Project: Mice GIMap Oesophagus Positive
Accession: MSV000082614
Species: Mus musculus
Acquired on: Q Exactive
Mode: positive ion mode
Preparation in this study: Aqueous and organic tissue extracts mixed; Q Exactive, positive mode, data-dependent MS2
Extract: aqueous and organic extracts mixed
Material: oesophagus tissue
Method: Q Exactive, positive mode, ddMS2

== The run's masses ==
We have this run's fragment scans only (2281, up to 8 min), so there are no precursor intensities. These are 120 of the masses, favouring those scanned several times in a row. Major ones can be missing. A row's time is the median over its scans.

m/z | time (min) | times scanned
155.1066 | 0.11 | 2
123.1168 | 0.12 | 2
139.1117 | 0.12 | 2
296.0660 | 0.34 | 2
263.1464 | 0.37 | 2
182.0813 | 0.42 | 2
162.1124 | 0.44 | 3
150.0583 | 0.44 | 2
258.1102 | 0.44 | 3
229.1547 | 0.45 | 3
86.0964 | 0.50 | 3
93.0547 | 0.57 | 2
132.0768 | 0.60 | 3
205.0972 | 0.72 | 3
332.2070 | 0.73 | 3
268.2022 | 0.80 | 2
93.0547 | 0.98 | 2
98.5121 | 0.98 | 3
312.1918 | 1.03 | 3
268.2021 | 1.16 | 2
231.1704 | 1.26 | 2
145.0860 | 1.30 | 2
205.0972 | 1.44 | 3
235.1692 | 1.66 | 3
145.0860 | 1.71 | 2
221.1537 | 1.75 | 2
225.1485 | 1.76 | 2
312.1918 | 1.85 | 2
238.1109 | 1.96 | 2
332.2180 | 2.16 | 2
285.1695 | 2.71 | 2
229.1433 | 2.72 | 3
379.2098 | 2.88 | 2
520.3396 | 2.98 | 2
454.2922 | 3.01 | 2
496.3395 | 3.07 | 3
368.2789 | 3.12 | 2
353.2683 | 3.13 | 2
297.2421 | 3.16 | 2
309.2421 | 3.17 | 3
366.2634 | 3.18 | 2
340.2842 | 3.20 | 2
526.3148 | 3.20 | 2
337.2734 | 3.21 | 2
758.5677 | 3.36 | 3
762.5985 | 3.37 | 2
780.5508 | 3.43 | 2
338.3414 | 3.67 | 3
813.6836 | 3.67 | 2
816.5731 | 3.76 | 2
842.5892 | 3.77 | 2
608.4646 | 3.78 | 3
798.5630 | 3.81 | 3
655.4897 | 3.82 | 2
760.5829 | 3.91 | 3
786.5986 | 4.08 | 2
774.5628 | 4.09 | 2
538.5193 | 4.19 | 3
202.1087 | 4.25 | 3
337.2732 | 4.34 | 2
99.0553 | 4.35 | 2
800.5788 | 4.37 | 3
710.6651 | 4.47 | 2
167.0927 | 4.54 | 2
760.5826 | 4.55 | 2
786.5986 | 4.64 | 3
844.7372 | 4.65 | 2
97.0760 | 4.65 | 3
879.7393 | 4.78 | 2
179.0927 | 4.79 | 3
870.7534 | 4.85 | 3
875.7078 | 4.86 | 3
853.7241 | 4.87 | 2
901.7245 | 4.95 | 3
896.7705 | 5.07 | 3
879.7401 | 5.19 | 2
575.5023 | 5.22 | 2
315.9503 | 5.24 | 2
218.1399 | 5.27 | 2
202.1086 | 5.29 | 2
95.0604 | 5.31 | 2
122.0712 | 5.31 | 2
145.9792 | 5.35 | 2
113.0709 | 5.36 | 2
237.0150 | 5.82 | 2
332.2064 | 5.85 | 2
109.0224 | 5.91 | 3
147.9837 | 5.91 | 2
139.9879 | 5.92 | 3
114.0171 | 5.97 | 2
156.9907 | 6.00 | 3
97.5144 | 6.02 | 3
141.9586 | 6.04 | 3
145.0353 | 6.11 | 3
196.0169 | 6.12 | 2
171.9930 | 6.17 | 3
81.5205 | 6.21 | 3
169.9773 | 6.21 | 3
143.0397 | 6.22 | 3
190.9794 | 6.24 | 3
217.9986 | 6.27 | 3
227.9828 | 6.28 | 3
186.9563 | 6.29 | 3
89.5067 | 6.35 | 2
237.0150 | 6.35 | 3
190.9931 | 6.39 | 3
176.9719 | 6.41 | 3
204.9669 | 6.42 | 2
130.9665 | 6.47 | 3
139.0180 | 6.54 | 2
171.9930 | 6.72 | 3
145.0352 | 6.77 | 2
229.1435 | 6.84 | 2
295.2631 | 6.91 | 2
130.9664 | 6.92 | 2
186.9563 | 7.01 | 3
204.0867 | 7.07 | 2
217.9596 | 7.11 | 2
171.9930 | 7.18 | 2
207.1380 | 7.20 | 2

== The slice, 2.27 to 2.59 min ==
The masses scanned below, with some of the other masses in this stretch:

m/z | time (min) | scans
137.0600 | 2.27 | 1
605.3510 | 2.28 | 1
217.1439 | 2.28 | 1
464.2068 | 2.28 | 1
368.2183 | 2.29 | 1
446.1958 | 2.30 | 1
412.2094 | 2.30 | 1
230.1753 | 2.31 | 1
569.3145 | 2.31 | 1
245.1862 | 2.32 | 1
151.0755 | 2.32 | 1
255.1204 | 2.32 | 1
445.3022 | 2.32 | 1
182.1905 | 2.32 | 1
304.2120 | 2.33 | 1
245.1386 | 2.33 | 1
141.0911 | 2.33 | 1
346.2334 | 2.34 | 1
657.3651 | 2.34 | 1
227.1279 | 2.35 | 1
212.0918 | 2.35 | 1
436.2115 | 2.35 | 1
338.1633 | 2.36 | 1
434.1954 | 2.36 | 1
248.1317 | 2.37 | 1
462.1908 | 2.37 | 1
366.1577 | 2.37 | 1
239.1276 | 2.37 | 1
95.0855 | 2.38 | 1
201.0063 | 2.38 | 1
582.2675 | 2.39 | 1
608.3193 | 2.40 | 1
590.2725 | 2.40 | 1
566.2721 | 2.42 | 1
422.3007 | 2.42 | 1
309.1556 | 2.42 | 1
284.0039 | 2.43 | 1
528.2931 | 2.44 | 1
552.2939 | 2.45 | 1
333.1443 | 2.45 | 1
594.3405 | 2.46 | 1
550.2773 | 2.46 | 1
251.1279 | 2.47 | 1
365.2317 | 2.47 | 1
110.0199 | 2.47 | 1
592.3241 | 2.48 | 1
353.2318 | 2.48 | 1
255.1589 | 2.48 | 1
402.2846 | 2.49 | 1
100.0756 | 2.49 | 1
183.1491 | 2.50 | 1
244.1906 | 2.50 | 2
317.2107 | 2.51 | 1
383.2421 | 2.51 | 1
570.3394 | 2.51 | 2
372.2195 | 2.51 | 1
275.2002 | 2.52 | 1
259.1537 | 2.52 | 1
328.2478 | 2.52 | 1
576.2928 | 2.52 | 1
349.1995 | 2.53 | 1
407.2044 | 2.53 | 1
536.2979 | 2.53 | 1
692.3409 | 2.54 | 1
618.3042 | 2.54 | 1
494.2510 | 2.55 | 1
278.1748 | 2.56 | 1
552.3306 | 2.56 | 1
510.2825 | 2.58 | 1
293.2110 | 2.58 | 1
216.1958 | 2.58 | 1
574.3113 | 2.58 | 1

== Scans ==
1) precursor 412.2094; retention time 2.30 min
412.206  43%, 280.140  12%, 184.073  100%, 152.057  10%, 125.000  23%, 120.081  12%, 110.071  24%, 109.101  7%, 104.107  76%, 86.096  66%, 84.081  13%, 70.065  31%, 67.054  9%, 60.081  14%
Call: Best ion formula, uncertain: C17H35NO8P+. Confidence 0.53.
Assigned peaks: 60.081: C3H10N+; 67.054: C5H7+; 70.065: C4H8N+; 84.081: C5H10N+; 86.096: C5H12N+; 104.107: C5H14NO+; 109.101: C8H13+; 120.081: C8H10N+; 125.000: C2H6O4P+; 184.073: C5H15NO4P+; 412.206: precursor

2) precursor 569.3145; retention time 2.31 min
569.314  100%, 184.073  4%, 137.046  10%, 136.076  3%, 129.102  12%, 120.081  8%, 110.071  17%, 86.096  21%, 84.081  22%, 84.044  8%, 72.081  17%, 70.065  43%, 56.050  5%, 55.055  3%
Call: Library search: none. No formula scored well. Fragments with one fitting formula: 137.046 C5H5N4O+, 136.076 C8H10NO+, 129.102 C6H13N2O+, 120.081 C8H10N+, 110.071 C5H8N3+, 86.096 C5H12N+, 84.081 C5H10N+, 84.044 C4H6NO+, 72.081 C4H10N+, 70.065 C4H8N+, 56.050 C3H6N+, 55.055 C4H7+. Commonly read as 120.081 (phenylalanine immonium), 110.071 (histidine immonium), 84.081 (lysine or pipecolate immonium), though other structures fit.

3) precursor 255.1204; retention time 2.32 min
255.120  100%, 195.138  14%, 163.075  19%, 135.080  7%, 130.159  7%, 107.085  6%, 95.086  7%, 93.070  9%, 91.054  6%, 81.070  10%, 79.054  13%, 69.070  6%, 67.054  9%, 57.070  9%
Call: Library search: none. No formula scored well. Fragments with one fitting formula: 95.086 C7H11+, 93.070 C7H9+, 91.054 C7H7+, 81.070 C6H9+, 79.054 C6H7+, 69.070 C5H9+, 67.054 C5H7+, 57.070 C4H9+. Commonly read as 91.054 (benzyl or tropylium), though other structures fit.

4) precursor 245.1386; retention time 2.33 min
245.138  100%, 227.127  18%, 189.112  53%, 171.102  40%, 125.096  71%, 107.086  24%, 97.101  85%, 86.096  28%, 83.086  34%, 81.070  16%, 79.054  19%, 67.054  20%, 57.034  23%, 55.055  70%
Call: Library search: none. No formula scored well. Precursor loses H2O to 227.127, C6H10O5 to 83.086. Fragments with one fitting formula: 171.102 C9H15O3+, 125.096 C8H13O+, 107.086 C8H11+, 97.101 C7H13+, 86.096 C5H12N+, 83.086 C6H11+, 81.070 C6H9+, 79.054 C6H7+, 67.054 C5H7+, 57.034 C3H5O+, 55.055 C4H7+. Commonly read as 86.096 (leucine or isoleucine immonium), though other structures fit.

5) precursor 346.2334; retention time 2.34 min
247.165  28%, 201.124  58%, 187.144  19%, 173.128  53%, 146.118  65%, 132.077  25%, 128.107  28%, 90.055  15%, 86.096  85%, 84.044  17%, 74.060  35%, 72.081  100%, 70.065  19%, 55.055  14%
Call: C16H32N3O5+; most likely C16H31N3O5 as [M+H]+. No structure assigned. This scan alone may not settle the call. Confidence 0.83.
Assigned peaks: 55.055: C4H7+; 70.065: C4H8N+; 72.081: C4H10N+; 74.060: C3H8NO+; 84.044: C4H6NO+; 86.096: C5H12N+; 90.055: C3H8NO2+; 128.107: C7H14NO+; 132.077: C4H10N3O2+; 146.118: C7H16NO2+; 173.128: C8H17N2O2+; 187.144: C9H19N2O2+; 201.124: C9H17N2O3+; 247.165: C11H23N2O4+ (C5H9NO lost)

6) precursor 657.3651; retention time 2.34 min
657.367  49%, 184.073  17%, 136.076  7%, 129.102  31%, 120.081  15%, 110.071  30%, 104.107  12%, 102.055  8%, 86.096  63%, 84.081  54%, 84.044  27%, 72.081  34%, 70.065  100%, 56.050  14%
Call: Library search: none. No formula scored well. Fragments with one fitting formula: 136.076 C8H10NO+, 129.102 C6H13N2O+, 120.081 C8H10N+, 110.071 C5H8N3+, 104.107 C5H14NO+, 102.055 C4H8NO2+, 86.096 C5H12N+, 84.081 C5H10N+, 84.044 C4H6NO+, 72.081 C4H10N+, 70.065 C4H8N+, 56.050 C3H6N+. Commonly read as 110.071 (histidine immonium), 84.081 (lysine or pipecolate immonium), 84.044 (glutamate or glutamine fragment), though other structures fit.

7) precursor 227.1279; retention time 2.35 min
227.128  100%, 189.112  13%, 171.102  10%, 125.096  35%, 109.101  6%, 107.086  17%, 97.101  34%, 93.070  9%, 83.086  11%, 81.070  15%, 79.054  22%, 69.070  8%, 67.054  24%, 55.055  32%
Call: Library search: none. No formula scored well. Precursor loses C6H10O4 to 81.070. Fragments with one fitting formula: 171.102 C9H15O3+, 125.096 C8H13O+, 109.101 C8H13+, 107.086 C8H11+, 97.101 C7H13+, 93.070 C7H9+, 83.086 C6H11+, 81.070 C6H9+, 79.054 C6H7+, 69.070 C5H9+, 67.054 C5H7+, 55.055 C4H7+.

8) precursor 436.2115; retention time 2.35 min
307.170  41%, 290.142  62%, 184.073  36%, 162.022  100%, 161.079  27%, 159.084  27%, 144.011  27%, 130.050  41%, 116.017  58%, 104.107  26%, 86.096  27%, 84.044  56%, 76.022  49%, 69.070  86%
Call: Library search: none. Candidate ion formulas, none certain: C18H34N3O7S+, score 0.10. Precursor loses C5H7NO3 to 307.170. Fragments with one fitting formula: 130.050 C5H8NO3+, 104.107 C5H14NO+, 86.096 C5H12N+, 84.044 C4H6NO+, 69.070 C5H9+. Commonly read as 104.107 (choline), 84.044 (glutamate or glutamine fragment), though other structures fit.

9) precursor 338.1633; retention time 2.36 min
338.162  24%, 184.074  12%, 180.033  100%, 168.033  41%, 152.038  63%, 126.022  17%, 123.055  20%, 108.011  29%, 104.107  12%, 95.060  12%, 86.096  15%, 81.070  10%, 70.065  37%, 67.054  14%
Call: Best ion formula, uncertain: C14H28NO6S+. The call may need more than this one scan. Confidence 0.57.
Assigned peaks: 67.054: C5H7+; 70.065: C4H8N+; 81.070: C6H9+; 86.096: C5H12N+; 104.107: C5H14NO+; 108.011: C2H6NO2S+; 126.022: C2H8NO3S+; 152.038: C4H10NO3S+; 168.033: C4H10NO4S+; 180.033: C5H10NO4S+; 338.162: precursor
Candidates for C14H27NO6S [M+H]+, with the chance of each: O=C(O)CCCCCCCCCCC(=O)NCCS(=O)(=O)O (in silico): 0.10; not listed: 0.90

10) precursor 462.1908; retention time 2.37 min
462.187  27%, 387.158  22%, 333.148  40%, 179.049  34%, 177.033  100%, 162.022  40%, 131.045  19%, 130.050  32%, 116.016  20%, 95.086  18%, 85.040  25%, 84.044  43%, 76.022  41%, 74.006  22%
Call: C19H32N3O8S+; most likely C19H31N3O8S as [M+H]+. No structure assigned. Confidence 0.86. Likely class: Carboxylic acids and derivatives.
Assigned peaks: 74.006: C2H4NS+; 76.022: C2H6NS+; 84.044: C4H6NO+; 85.040: C3H5N2O+; 95.086: C7H11+; 116.016: C4H6NOS+; 130.050: C5H8NO3+; 131.045: C4H7N2O3+; 162.022: C5H8NO3S+; 333.148: C14H25N2O5S+; 387.158: C17H27N2O6S+ (C2H5NO2 lost); 462.187: precursor
Candidates for C19H31N3O8S [M+H]+, with the chance of each: CCCCCC1OC(=O)CC1SCC(NC(=O)CCC(N)C(=O)O)C(=O)NCC(=O)O (in silico): 0.08; CCCCC=CC(CC(=O)O)SCC(NC(=O)CCC(N)C(=O)O)C(=O)NCC(=O)O (in silico): 0.03; not listed: 0.89

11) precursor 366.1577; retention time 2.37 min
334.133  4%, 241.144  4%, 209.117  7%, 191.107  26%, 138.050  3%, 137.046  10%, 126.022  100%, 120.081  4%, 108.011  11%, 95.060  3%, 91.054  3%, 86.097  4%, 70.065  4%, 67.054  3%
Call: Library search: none. Candidate ion formulas, none certain: C15H28NO7S+, score 0.33. Fragments with one fitting formula: 137.046 C5H5N4O+.

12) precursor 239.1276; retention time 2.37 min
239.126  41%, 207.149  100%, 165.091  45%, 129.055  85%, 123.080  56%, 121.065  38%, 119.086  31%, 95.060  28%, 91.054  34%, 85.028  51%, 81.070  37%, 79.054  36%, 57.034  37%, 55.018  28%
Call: The ion is C13H19O4+. Confidence 0.99.
Assigned peaks: 55.018: C3H3O+; 57.034: C3H5O+; 79.054: C6H7+; 81.070: C6H9+; 85.028: C4H5O2+; 91.054: C7H7+; 119.086: C9H11+; 121.065: C8H9O+; 123.080: C8H11O+; 129.055: C6H9O3+; 165.091: C10H13O2+ (C3H6O2 lost); 239.126: precursor

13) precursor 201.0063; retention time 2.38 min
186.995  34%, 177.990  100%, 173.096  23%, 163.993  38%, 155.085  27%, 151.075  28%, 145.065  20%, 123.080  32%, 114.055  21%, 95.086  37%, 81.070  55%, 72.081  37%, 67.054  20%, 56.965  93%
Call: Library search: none. No formula scored well.

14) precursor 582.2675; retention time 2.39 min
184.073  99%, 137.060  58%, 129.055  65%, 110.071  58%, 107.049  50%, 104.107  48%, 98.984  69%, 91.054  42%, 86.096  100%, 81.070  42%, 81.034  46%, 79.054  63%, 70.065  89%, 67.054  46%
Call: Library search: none. Candidate ion formulas, none certain: C30H41NNaO9+, score 0.42. Fragments with one fitting formula: 129.055 C6H9O3+, 110.071 C5H8N3+, 107.049 C7H7O+, 104.107 C5H14NO+, 91.054 C7H7+, 86.096 C5H12N+, 81.070 C6H9+, 81.034 C5H5O+, 79.054 C6H7+, 70.065 C4H8N+, 67.054 C5H7+. Commonly read as 110.071 (histidine immonium), 104.107 (choline), 91.054 (benzyl or tropylium), though other structures fit.

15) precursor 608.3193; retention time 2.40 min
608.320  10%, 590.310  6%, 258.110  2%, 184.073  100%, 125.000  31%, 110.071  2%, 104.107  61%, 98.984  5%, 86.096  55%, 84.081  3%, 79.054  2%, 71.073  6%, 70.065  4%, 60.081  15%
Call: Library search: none. Candidate ion formulas, none certain: C28H51NO11P+, score 0.75; C33H47NNaO8+, score 0.22. The first would be C28H50NO11P as [M+H]+. If C28H51NO11P+: assigned product ions: 590.310 C28H49NO10P+, 184.073 C5H15NO4P+, 125.000 C2H6O4P+, 104.107 C5H14NO+, 98.984 H4O4P+, 86.096 C5H12N+, 60.081 C3H10N+.

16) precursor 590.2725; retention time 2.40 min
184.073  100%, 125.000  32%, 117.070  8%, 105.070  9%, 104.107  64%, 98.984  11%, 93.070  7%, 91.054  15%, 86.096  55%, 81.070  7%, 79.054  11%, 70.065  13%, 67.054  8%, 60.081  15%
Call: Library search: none. Candidate ion formulas, none certain: C27H45NO11P+, score 0.73; C32H41NNaO8+, score 0.23. If C27H45NO11P+: fragment formulas: 184.073 C5H15NO4P+, 125.000 C2H6O4P+, 117.070 C9H9+, 105.070 C8H9+, 104.107 C5H14NO+, 98.984 H4O4P+, 93.070 C7H9+, 91.054 C7H7+, 86.096 C5H12N+, 81.070 C6H9+, 79.054 C6H7+, 70.065 C4H8N+, 67.054 C5H7+, 60.081 C3H10N+.

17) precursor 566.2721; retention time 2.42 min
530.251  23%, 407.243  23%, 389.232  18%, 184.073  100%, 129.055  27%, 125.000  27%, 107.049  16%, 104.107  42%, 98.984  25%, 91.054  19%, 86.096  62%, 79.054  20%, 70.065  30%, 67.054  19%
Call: Best ion formula, uncertain: C25H45NO11P+. Confidence 0.68.
Assigned peaks: 67.054: C5H7+; 70.065: C4H8N+; 79.054: C6H7+; 86.096: C5H12N+; 91.054: C7H7+; 98.984: H4O4P+; 104.107: C5H14NO+; 107.049: C7H7O+; 125.000: C2H6O4P+; 129.055: C6H9O3+; 184.073: C5H15NO4P+; 389.232: C23H33O5+; 407.243: C23H35O6+; 530.251: C25H41NO9P+ (2 H2O lost)

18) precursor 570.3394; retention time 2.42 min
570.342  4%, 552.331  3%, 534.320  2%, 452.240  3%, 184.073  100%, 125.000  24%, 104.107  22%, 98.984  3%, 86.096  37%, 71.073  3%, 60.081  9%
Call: Tentatively the lipid LPC 18:1;O3 (C26H52NO10P, [M+H]+). This scan alone may not settle the call. Confidence 0.88.
Assigned peaks: 60.081: C3H10N+; 86.096: C5H12N+; 104.107: C5H14NO+; 125.000: C2H6O4P+; 184.073: C5H15NO4P+; 570.342: precursor

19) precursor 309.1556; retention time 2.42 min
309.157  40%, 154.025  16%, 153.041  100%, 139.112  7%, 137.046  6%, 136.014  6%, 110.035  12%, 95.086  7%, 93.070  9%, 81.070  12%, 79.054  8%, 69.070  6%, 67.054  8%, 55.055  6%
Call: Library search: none. Candidate ion formulas, none certain: C14H21N4O4+, score 0.46. Fragments with one fitting formula: 139.112 C9H15O+, 137.046 C5H5N4O+, 110.035 C4H4N3O+, 95.086 C7H11+, 93.070 C7H9+, 81.070 C6H9+, 79.054 C6H7+, 69.070 C5H9+, 67.054 C5H7+, 55.055 C4H7+.

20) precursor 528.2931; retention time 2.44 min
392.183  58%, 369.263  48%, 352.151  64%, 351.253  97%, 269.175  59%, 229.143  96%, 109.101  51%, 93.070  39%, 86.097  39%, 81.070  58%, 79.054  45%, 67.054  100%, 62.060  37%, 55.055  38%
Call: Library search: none. Candidate ion formulas, none certain: C28H43NNaO7+, score 0.26. Fragments with one fitting formula: 109.101 C8H13+, 93.070 C7H9+, 86.097 C5H12N+, 81.070 C6H9+, 79.054 C6H7+, 67.054 C5H7+, 62.060 C2H8NO+, 55.055 C4H7+.

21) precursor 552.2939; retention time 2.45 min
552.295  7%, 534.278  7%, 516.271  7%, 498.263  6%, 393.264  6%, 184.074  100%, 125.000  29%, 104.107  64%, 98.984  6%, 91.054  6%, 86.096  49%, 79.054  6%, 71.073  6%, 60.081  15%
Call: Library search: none. Candidate ion formulas, none certain: C25H47NO10P+, score 0.15. Fragments with one fitting formula: 104.107 C5H14NO+, 91.054 C7H7+, 86.096 C5H12N+, 79.054 C6H7+, 60.081 C3H10N+. Commonly read as 104.107 (choline), though other structures fit.

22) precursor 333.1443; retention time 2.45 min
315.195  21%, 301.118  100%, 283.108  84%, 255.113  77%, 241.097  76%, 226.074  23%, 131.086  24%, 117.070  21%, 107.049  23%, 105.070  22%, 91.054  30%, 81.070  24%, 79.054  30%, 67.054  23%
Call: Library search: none. Candidate ion formulas, none certain: C17H21N2O5+, score 0.81. The first would be C17H20N2O5 as [M+H]+. If C17H21N2O5+: assigned product ions: 301.118 C16H17N2O4+, 283.108 C16H15N2O3+, 255.113 C15H15N2O2+, 241.097 C14H13N2O2+, 131.086 C10H11+, 117.070 C9H9+, 107.049 C7H7O+, 105.070 C8H9+, 91.054 C7H7+, 81.070 C6H9+, 79.054 C6H7+, 67.054 C5H7+. Precursor loses CH4O to 301.118.

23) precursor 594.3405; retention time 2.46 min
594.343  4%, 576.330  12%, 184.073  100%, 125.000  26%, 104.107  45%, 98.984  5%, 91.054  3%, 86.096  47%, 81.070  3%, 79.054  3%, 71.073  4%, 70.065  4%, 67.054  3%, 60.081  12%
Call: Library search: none. Candidate ion formulas, none certain: C28H53NO10P+, score 0.72; C33H49NNaO7+, score 0.23. The first would be C28H52NO10P as [M+H]+. If C28H53NO10P+: peaks explained: 576.330 C28H51NO9P+, 184.073 C5H15NO4P+, 125.000 C2H6O4P+, 104.107 C5H14NO+, 98.984 H4O4P+, 86.096 C5H12N+, 70.065 C4H8N+, 60.081 C3H10N+. Precursor loses H2O to 576.330.

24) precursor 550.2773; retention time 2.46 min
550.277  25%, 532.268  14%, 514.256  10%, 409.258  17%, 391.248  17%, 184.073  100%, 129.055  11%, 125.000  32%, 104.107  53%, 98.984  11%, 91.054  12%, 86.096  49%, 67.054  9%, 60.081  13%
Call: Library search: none. Candidate ion formulas, none certain: C25H45NO10P+, score 0.71; C30H41NNaO7+, score 0.26. The first would be C25H44NO10P as [M+H]+. If C25H45NO10P+: fragments: 532.268 C25H43NO9P+, 514.256 C25H41NO8P+, 409.258 C23H37O6+, 391.248 C23H35O5+, 184.073 C5H15NO4P+, 129.055 C6H9O3+, 125.000 C2H6O4P+, 104.107 C5H14NO+, 98.984 H4O4P+, 91.054 C7H7+, 86.096 C5H12N+, 67.054 C5H7+, 60.081 C3H10N+. Precursor loses H2O to 532.268, C2H8NO4P to 409.258.

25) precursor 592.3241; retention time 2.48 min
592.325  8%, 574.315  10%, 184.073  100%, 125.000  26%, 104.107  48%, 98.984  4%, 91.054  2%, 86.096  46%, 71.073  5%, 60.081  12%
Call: [M+H]+ of C28H50NO10P; a weak lead is 2-(prostaglandin H2)-glycero-3-phosphocholine, CCCCCC(O)C=CC1C2CC(OO2)C1CC=CCCCC(=O)OC(CO)COP(=O)([O-])OCC[N+](C)(C)C or something close to it. Confidence 0.52. Likely class: Fatty Acyls.
Assigned peaks: 60.081: C3H10N+; 86.096: C5H12N+; 98.984: H4O4P+; 104.107: C5H14NO+; 125.000: C2H6O4P+; 184.073: C5H15NO4P+; 574.315: C28H49NO9P+ (H2O lost); 592.325: precursor
Candidates for C28H50NO10P [M+H]+, with the chance of each: 2-(prostaglandin H2)-glycero-3-phosphocholine, CCCCCC(O)C=CC1C2CC(OO2)C1CC=CCCCC(=O)OC(CO)COP(=O)([O-])OCC[N+](C)(C)C: 0.17; 2-(prostaglandin E2)-glycero-3-phosphocholine, CCCCCC(O)C=CC1C(O)CC(=O)C1CC=CCCCC(=O)OC(CO)COP(=O)([O-])OCC[N+](C)(C)C: 0.12; not listed: 0.71

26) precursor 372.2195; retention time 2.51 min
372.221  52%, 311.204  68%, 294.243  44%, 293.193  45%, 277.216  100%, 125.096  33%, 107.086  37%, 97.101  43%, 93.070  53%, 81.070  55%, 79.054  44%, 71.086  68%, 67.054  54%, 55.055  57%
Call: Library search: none. Candidate ion formulas, none certain: C19H34NO4S+, score 0.75. The first would be C19H33NO4S as [M+H]+. If C19H34NO4S+: assigned ions: 311.204 C18H31O2S+, 294.243 C18H32NO2+, 293.193 C18H29OS+, 277.216 C18H29O2+, 125.096 C8H13O+, 107.086 C8H11+, 97.101 C7H13+, 93.070 C7H9+, 81.070 C6H9+, 79.054 C6H7+, 71.086 C5H11+, 67.054 C5H7+, 55.055 C4H7+.

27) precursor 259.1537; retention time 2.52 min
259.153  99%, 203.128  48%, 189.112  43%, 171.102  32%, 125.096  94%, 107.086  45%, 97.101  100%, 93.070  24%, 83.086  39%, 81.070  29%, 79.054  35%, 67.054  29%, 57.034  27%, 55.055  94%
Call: C13H23O5+; most likely C13H22O5 as [M+H]+. No structure assigned. Confidence 0.85.
Assigned peaks: 55.055: C4H7+; 57.034: C3H5O+; 67.054: C5H7+; 79.054: C6H7+; 81.070: C6H9+; 83.086: C6H11+; 93.070: C7H9+; 97.101: C7H13+; 107.086: C8H11+; 125.096: C8H13O+; 171.102: C9H15O3+ (C4H8O2 lost); 189.112: C9H17O4+ (C4H6O lost); 203.128: C10H19O4+ (C3H4O lost); 259.153: precursor
Candidates for C13H22O5 [M+H]+, with the chance of each: COC(=O)CCCCCCCC(=O)OCC1CO1 (in silico): 0.05; 9-[(3-methyloxiran-2-yl)methoxy]-9-oxononanoic acid, CC1OC1COC(=O)CCCCCCCC(=O)O: 0.04; 10-(oxiran-2-ylmethoxy)-10-oxodecanoic acid, O=C(O)CCCCCCCCC(=O)OCC1CO1: 0.03; not listed: 0.88

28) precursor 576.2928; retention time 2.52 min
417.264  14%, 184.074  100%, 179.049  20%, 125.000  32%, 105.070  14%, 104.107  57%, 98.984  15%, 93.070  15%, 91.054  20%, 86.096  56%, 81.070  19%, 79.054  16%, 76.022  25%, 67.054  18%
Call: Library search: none. Candidate ion formulas, none certain: C27H47NO10P+, score 0.77; C32H43NNaO7+, score 0.19. The first would be C27H46NO10P as [M+H]+. If C27H47NO10P+: fragment formulas: 417.264 C25H37O5+, 184.074 C5H15NO4P+, 179.049 C13H7O+, 125.000 C2H6O4P+, 105.070 C8H9+, 104.107 C5H14NO+, 98.984 H4O4P+, 93.070 C7H9+, 91.054 C7H7+, 86.096 C5H12N+, 81.070 C6H9+, 79.054 C6H7+, 67.054 C5H7+.

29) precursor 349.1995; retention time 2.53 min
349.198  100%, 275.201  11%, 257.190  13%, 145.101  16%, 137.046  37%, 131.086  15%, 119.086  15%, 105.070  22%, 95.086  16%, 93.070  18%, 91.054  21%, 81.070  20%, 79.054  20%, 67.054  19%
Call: Best ion formula, uncertain: C18H30NaO5+. This ion alone may not settle the call. Confidence 0.60.
Assigned peaks: 67.054: C5H7+; 79.054: C6H7+; 81.070: C6H9+; 91.054: C7H7+; 93.070: C7H9+; 95.086: C7H11+; 105.070: C8H9+; 119.086: C9H11+; 131.086: C10H11+; 145.101: C11H13+; 257.190: C18H25O+; 275.201: C18H27O2+; 349.198: precursor

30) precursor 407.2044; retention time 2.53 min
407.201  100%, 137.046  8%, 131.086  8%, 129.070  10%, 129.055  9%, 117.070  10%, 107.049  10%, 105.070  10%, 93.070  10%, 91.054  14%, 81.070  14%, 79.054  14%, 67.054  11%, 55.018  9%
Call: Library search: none. No formula scored well. Fragments with one fitting formula: 137.046 C5H5N4O+, 131.086 C10H11+, 129.070 C10H9+, 129.055 C6H9O3+, 117.070 C9H9+, 107.049 C7H7O+, 105.070 C8H9+, 93.070 C7H9+, 91.054 C7H7+, 81.070 C6H9+, 79.054 C6H7+, 67.054 C5H7+, 55.018 C3H3O+. Commonly read as 91.054 (benzyl or tropylium), though other structures fit.

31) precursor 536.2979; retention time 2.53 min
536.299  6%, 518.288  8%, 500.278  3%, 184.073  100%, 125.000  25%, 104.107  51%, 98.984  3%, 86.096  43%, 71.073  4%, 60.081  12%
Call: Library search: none. Candidate ion formulas, none certain: C25H47NO9P+, score 0.79; C30H43NNaO6+, score 0.14. The first would be C25H46NO9P as [M+H]+. If C25H47NO9P+: fragment formulas: 518.288 C25H45NO8P+, 184.073 C5H15NO4P+, 125.000 C2H6O4P+, 104.107 C5H14NO+, 86.096 C5H12N+, 60.081 C3H10N+.

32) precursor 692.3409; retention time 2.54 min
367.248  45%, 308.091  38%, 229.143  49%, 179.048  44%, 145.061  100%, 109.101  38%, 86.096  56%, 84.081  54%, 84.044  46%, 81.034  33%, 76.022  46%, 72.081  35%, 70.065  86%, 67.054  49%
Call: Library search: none. No formula scored well. Fragments with one fitting formula: 145.061 C5H9N2O3+, 109.101 C8H13+, 86.096 C5H12N+, 84.081 C5H10N+, 84.044 C4H6NO+, 81.034 C5H5O+, 72.081 C4H10N+, 70.065 C4H8N+, 67.054 C5H7+. Commonly read as 84.081 (lysine or pipecolate immonium), 84.044 (glutamate or glutamine fragment), 70.065 (proline immonium), though other structures fit.

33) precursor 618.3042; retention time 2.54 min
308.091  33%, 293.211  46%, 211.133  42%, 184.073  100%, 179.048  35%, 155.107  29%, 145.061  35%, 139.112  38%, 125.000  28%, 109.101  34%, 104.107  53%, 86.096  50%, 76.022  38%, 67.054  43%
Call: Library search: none. Candidate ion formulas, none certain: C28H48N3O10S+, score 0.13. Fragments with one fitting formula: 155.107 C9H15O2+, 145.061 C5H9N2O3+, 139.112 C9H15O+, 109.101 C8H13+, 104.107 C5H14NO+, 86.096 C5H12N+, 67.054 C5H7+. Commonly read as 104.107 (choline), though other structures fit.

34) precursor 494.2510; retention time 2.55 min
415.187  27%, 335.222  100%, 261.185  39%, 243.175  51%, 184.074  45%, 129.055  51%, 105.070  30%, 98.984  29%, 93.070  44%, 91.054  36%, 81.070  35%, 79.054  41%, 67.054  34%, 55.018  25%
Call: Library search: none. Candidate ion formulas, none certain: C22H41NO9P+, score 0.77; C27H37NNaO6+, score 0.17. The first would be C22H40NO9P as [M+H]+. If C22H41NO9P+: fragments: 415.187 C20H32O7P+, 335.222 C20H31O4+, 261.185 C17H25O2+, 243.175 C17H23O+, 184.074 C5H15NO4P+, 129.055 C6H9O3+, 105.070 C8H9+, 98.984 H4O4P+, 93.070 C7H9+, 91.054 C7H7+, 81.070 C6H9+, 79.054 C6H7+, 67.054 C5H7+, 55.018 C3H3O+.

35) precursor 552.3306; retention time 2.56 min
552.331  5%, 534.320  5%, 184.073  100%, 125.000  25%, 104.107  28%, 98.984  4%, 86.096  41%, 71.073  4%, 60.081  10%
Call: Comes out with scan 18, and the two masses fit one molecule, C26H52NO10P, as [M+H]+ there and [M+H-H2O]+ here. Without that clue: Tentatively the lipid LPC 18:2;O2 (C26H50NO9P, [M+H]+). Confidence 0.90.
Assigned peaks: 60.081: C3H10N+; 86.096: C5H12N+; 104.107: C5H14NO+; 125.000: C2H6O4P+; 184.073: C5H15NO4P+; 534.320: C26H49NO8P+ (H2O lost); 552.331: precursor

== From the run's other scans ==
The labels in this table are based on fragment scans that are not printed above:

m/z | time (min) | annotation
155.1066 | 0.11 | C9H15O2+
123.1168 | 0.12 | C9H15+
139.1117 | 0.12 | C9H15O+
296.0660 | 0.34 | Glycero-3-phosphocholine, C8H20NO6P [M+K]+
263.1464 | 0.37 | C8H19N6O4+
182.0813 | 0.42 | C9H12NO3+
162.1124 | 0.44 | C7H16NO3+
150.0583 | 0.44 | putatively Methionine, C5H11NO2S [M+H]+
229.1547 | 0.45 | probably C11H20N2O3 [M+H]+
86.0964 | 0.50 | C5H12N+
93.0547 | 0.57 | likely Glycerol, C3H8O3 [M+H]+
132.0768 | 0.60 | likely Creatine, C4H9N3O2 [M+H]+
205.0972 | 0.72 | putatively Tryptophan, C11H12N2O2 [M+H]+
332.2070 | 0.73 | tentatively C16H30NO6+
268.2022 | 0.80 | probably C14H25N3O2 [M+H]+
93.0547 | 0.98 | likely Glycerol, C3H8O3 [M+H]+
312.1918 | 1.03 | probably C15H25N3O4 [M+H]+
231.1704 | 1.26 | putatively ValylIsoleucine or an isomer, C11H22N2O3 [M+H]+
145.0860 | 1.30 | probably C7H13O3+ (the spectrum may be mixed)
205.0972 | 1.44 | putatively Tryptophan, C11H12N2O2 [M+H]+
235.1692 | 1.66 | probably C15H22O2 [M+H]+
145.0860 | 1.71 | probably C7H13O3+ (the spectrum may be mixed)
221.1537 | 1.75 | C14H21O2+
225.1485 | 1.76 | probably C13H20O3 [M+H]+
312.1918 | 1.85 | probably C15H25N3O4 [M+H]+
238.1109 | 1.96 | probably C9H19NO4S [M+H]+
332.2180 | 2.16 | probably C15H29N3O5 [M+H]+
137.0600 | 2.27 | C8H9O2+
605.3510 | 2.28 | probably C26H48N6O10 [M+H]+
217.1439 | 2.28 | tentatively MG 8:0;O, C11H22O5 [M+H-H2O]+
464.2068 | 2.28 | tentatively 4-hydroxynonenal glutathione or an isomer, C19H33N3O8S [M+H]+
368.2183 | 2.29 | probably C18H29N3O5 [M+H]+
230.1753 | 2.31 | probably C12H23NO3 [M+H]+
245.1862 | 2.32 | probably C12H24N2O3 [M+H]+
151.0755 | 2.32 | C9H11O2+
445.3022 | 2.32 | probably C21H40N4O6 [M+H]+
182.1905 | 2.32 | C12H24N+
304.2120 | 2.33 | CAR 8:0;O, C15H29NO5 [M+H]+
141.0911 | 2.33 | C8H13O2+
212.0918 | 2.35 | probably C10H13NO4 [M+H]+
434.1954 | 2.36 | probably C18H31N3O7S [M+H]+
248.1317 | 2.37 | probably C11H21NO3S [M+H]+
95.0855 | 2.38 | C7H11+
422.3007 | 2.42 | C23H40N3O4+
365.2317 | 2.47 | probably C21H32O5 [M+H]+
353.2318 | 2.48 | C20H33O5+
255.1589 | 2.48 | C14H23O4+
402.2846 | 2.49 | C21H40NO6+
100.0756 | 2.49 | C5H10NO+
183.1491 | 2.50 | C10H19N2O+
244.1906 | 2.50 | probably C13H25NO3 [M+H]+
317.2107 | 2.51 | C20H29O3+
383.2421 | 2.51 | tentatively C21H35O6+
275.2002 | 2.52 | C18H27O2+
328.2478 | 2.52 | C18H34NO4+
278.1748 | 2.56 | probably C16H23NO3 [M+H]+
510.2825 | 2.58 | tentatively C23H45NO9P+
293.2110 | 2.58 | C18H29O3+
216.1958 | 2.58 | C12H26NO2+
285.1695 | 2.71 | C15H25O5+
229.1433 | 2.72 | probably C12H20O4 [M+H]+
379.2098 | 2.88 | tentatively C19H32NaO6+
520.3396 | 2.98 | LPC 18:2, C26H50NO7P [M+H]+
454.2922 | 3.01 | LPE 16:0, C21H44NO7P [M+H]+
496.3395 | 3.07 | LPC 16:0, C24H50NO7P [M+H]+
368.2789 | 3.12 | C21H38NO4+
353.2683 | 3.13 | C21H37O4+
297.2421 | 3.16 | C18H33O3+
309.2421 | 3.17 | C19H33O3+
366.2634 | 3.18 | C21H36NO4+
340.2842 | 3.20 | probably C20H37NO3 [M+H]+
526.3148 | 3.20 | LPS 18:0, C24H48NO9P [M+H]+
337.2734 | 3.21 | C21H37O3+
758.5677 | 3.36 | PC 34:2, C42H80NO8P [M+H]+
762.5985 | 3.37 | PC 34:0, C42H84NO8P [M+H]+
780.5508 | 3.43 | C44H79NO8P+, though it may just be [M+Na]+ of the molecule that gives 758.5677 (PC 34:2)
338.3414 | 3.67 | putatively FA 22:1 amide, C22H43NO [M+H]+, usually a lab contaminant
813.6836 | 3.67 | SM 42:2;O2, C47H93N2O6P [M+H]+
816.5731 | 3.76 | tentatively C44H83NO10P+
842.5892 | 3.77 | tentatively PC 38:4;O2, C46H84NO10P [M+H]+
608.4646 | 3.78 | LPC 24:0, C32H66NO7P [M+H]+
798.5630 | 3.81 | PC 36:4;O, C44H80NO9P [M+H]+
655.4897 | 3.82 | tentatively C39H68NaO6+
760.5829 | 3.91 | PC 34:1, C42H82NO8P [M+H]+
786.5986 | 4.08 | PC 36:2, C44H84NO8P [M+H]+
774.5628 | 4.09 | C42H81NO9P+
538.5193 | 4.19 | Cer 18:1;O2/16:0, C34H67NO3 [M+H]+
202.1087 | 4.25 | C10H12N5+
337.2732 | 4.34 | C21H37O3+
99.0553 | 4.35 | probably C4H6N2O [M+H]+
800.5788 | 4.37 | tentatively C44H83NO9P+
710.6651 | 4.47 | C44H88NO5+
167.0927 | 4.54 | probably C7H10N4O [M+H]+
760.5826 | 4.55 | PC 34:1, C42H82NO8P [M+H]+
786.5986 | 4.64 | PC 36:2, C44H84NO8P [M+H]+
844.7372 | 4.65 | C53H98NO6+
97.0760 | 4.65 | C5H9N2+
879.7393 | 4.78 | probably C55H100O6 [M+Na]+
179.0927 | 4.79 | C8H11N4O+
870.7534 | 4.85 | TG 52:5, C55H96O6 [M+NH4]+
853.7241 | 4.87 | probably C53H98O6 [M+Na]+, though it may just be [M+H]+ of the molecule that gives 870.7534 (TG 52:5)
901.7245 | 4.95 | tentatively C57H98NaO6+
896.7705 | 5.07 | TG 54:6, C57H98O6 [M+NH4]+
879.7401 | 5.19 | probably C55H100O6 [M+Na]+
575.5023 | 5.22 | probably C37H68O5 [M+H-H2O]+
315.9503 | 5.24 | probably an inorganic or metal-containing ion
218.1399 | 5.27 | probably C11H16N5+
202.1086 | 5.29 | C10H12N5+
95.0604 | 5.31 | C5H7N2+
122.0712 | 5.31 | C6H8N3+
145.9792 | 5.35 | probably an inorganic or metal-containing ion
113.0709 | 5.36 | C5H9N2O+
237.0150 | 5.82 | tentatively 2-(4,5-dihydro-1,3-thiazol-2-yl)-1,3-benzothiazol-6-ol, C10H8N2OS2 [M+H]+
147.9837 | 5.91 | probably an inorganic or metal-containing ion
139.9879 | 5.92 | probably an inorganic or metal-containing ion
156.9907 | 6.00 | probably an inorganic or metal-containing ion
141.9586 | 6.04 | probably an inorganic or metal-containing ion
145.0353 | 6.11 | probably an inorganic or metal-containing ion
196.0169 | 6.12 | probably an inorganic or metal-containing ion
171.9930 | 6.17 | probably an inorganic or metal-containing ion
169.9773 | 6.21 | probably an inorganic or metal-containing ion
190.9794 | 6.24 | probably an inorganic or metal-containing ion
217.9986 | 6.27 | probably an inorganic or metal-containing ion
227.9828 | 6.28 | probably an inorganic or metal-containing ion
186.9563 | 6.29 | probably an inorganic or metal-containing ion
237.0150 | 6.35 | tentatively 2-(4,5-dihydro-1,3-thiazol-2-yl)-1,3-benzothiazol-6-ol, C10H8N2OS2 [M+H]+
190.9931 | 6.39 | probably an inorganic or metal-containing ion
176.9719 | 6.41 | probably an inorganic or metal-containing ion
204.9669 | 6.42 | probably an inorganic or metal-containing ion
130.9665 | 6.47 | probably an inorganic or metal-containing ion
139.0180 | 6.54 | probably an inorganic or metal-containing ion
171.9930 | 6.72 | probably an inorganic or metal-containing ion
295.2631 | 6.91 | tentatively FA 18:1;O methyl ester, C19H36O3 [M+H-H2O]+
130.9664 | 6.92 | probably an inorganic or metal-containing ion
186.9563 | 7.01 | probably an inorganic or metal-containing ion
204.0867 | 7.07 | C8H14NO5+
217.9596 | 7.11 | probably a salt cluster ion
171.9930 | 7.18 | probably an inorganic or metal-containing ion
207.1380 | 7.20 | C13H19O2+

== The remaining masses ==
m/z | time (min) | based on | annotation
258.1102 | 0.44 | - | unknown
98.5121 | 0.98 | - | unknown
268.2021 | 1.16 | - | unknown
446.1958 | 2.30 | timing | probably [M+H-H2O]+ of the molecule that gives 464.2068 (tentatively 4-hydroxynonenal glutathione or an isomer)
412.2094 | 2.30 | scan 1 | tentatively C17H35NO8P+
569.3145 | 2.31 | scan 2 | unknown
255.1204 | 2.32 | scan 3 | unknown
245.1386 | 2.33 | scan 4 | unknown
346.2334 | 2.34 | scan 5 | probably C16H31N3O5 [M+H]+
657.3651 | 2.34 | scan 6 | unknown
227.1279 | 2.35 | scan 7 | unknown
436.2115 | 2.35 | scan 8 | unknown
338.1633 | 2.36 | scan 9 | tentatively C14H28NO6S+
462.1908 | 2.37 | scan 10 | probably C19H31N3O8S [M+H]+
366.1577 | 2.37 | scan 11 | unknown
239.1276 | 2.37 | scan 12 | C13H19O4+
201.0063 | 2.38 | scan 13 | unknown
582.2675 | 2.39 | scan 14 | unknown
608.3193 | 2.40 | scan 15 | unknown
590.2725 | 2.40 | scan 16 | unknown
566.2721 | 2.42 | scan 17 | tentatively C25H45NO11P+
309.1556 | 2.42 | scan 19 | unknown
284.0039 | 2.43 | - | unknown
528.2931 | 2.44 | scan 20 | unknown
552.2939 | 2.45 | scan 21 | unknown
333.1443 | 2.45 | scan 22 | unknown
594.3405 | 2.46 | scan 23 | unknown
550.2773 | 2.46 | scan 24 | unknown
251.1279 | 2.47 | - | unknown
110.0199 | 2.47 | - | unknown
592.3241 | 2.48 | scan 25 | tentatively 2-(prostaglandin H2)-glycero-3-phosphocholine or an isomer, C28H50NO10P [M+H]+
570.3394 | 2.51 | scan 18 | tentatively LPC 18:1;O3, C26H52NO10P [M+H]+
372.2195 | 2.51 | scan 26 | unknown
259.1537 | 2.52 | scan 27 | probably C13H22O5 [M+H]+
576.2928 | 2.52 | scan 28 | unknown
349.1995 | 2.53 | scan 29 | tentatively C18H30NaO5+
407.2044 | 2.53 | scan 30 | unknown
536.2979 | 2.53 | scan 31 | unknown
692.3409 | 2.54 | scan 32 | unknown
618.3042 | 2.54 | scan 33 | unknown
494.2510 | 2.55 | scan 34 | unknown
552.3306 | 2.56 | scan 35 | tentatively LPC 18:2;O2, C26H50NO9P [M+H]+
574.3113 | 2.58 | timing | probably [M+Na]+ of the molecule that gives 552.3306 (tentatively LPC 18:2;O2)
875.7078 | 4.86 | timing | probably [M+Na]+ of the molecule that gives 870.7534 (TG 52:5)
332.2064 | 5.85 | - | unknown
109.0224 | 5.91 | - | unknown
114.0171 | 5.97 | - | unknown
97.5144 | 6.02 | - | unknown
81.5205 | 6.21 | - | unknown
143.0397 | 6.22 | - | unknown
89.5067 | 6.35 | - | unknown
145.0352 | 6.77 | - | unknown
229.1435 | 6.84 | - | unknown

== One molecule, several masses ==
- At 2.28 min, 2 masses probably come from one molecule, tentatively 4-hydroxynonenal glutathione or an isomer (C19H33N3O8S): 464.2068 [M+H]+ and 446.1958 [M+H-H2O]+.
- At 2.56 min, 2 masses probably come from one molecule, tentatively LPC 18:2;O2 (C26H50NO9P): 552.3306 [M+H]+ and 574.3113 [M+Na]+.
- At 4.85 min, 2 masses probably come from one molecule, TG 52:5 (C55H96O6): 870.7534 [M+NH4]+ and 875.7078 [M+Na]+.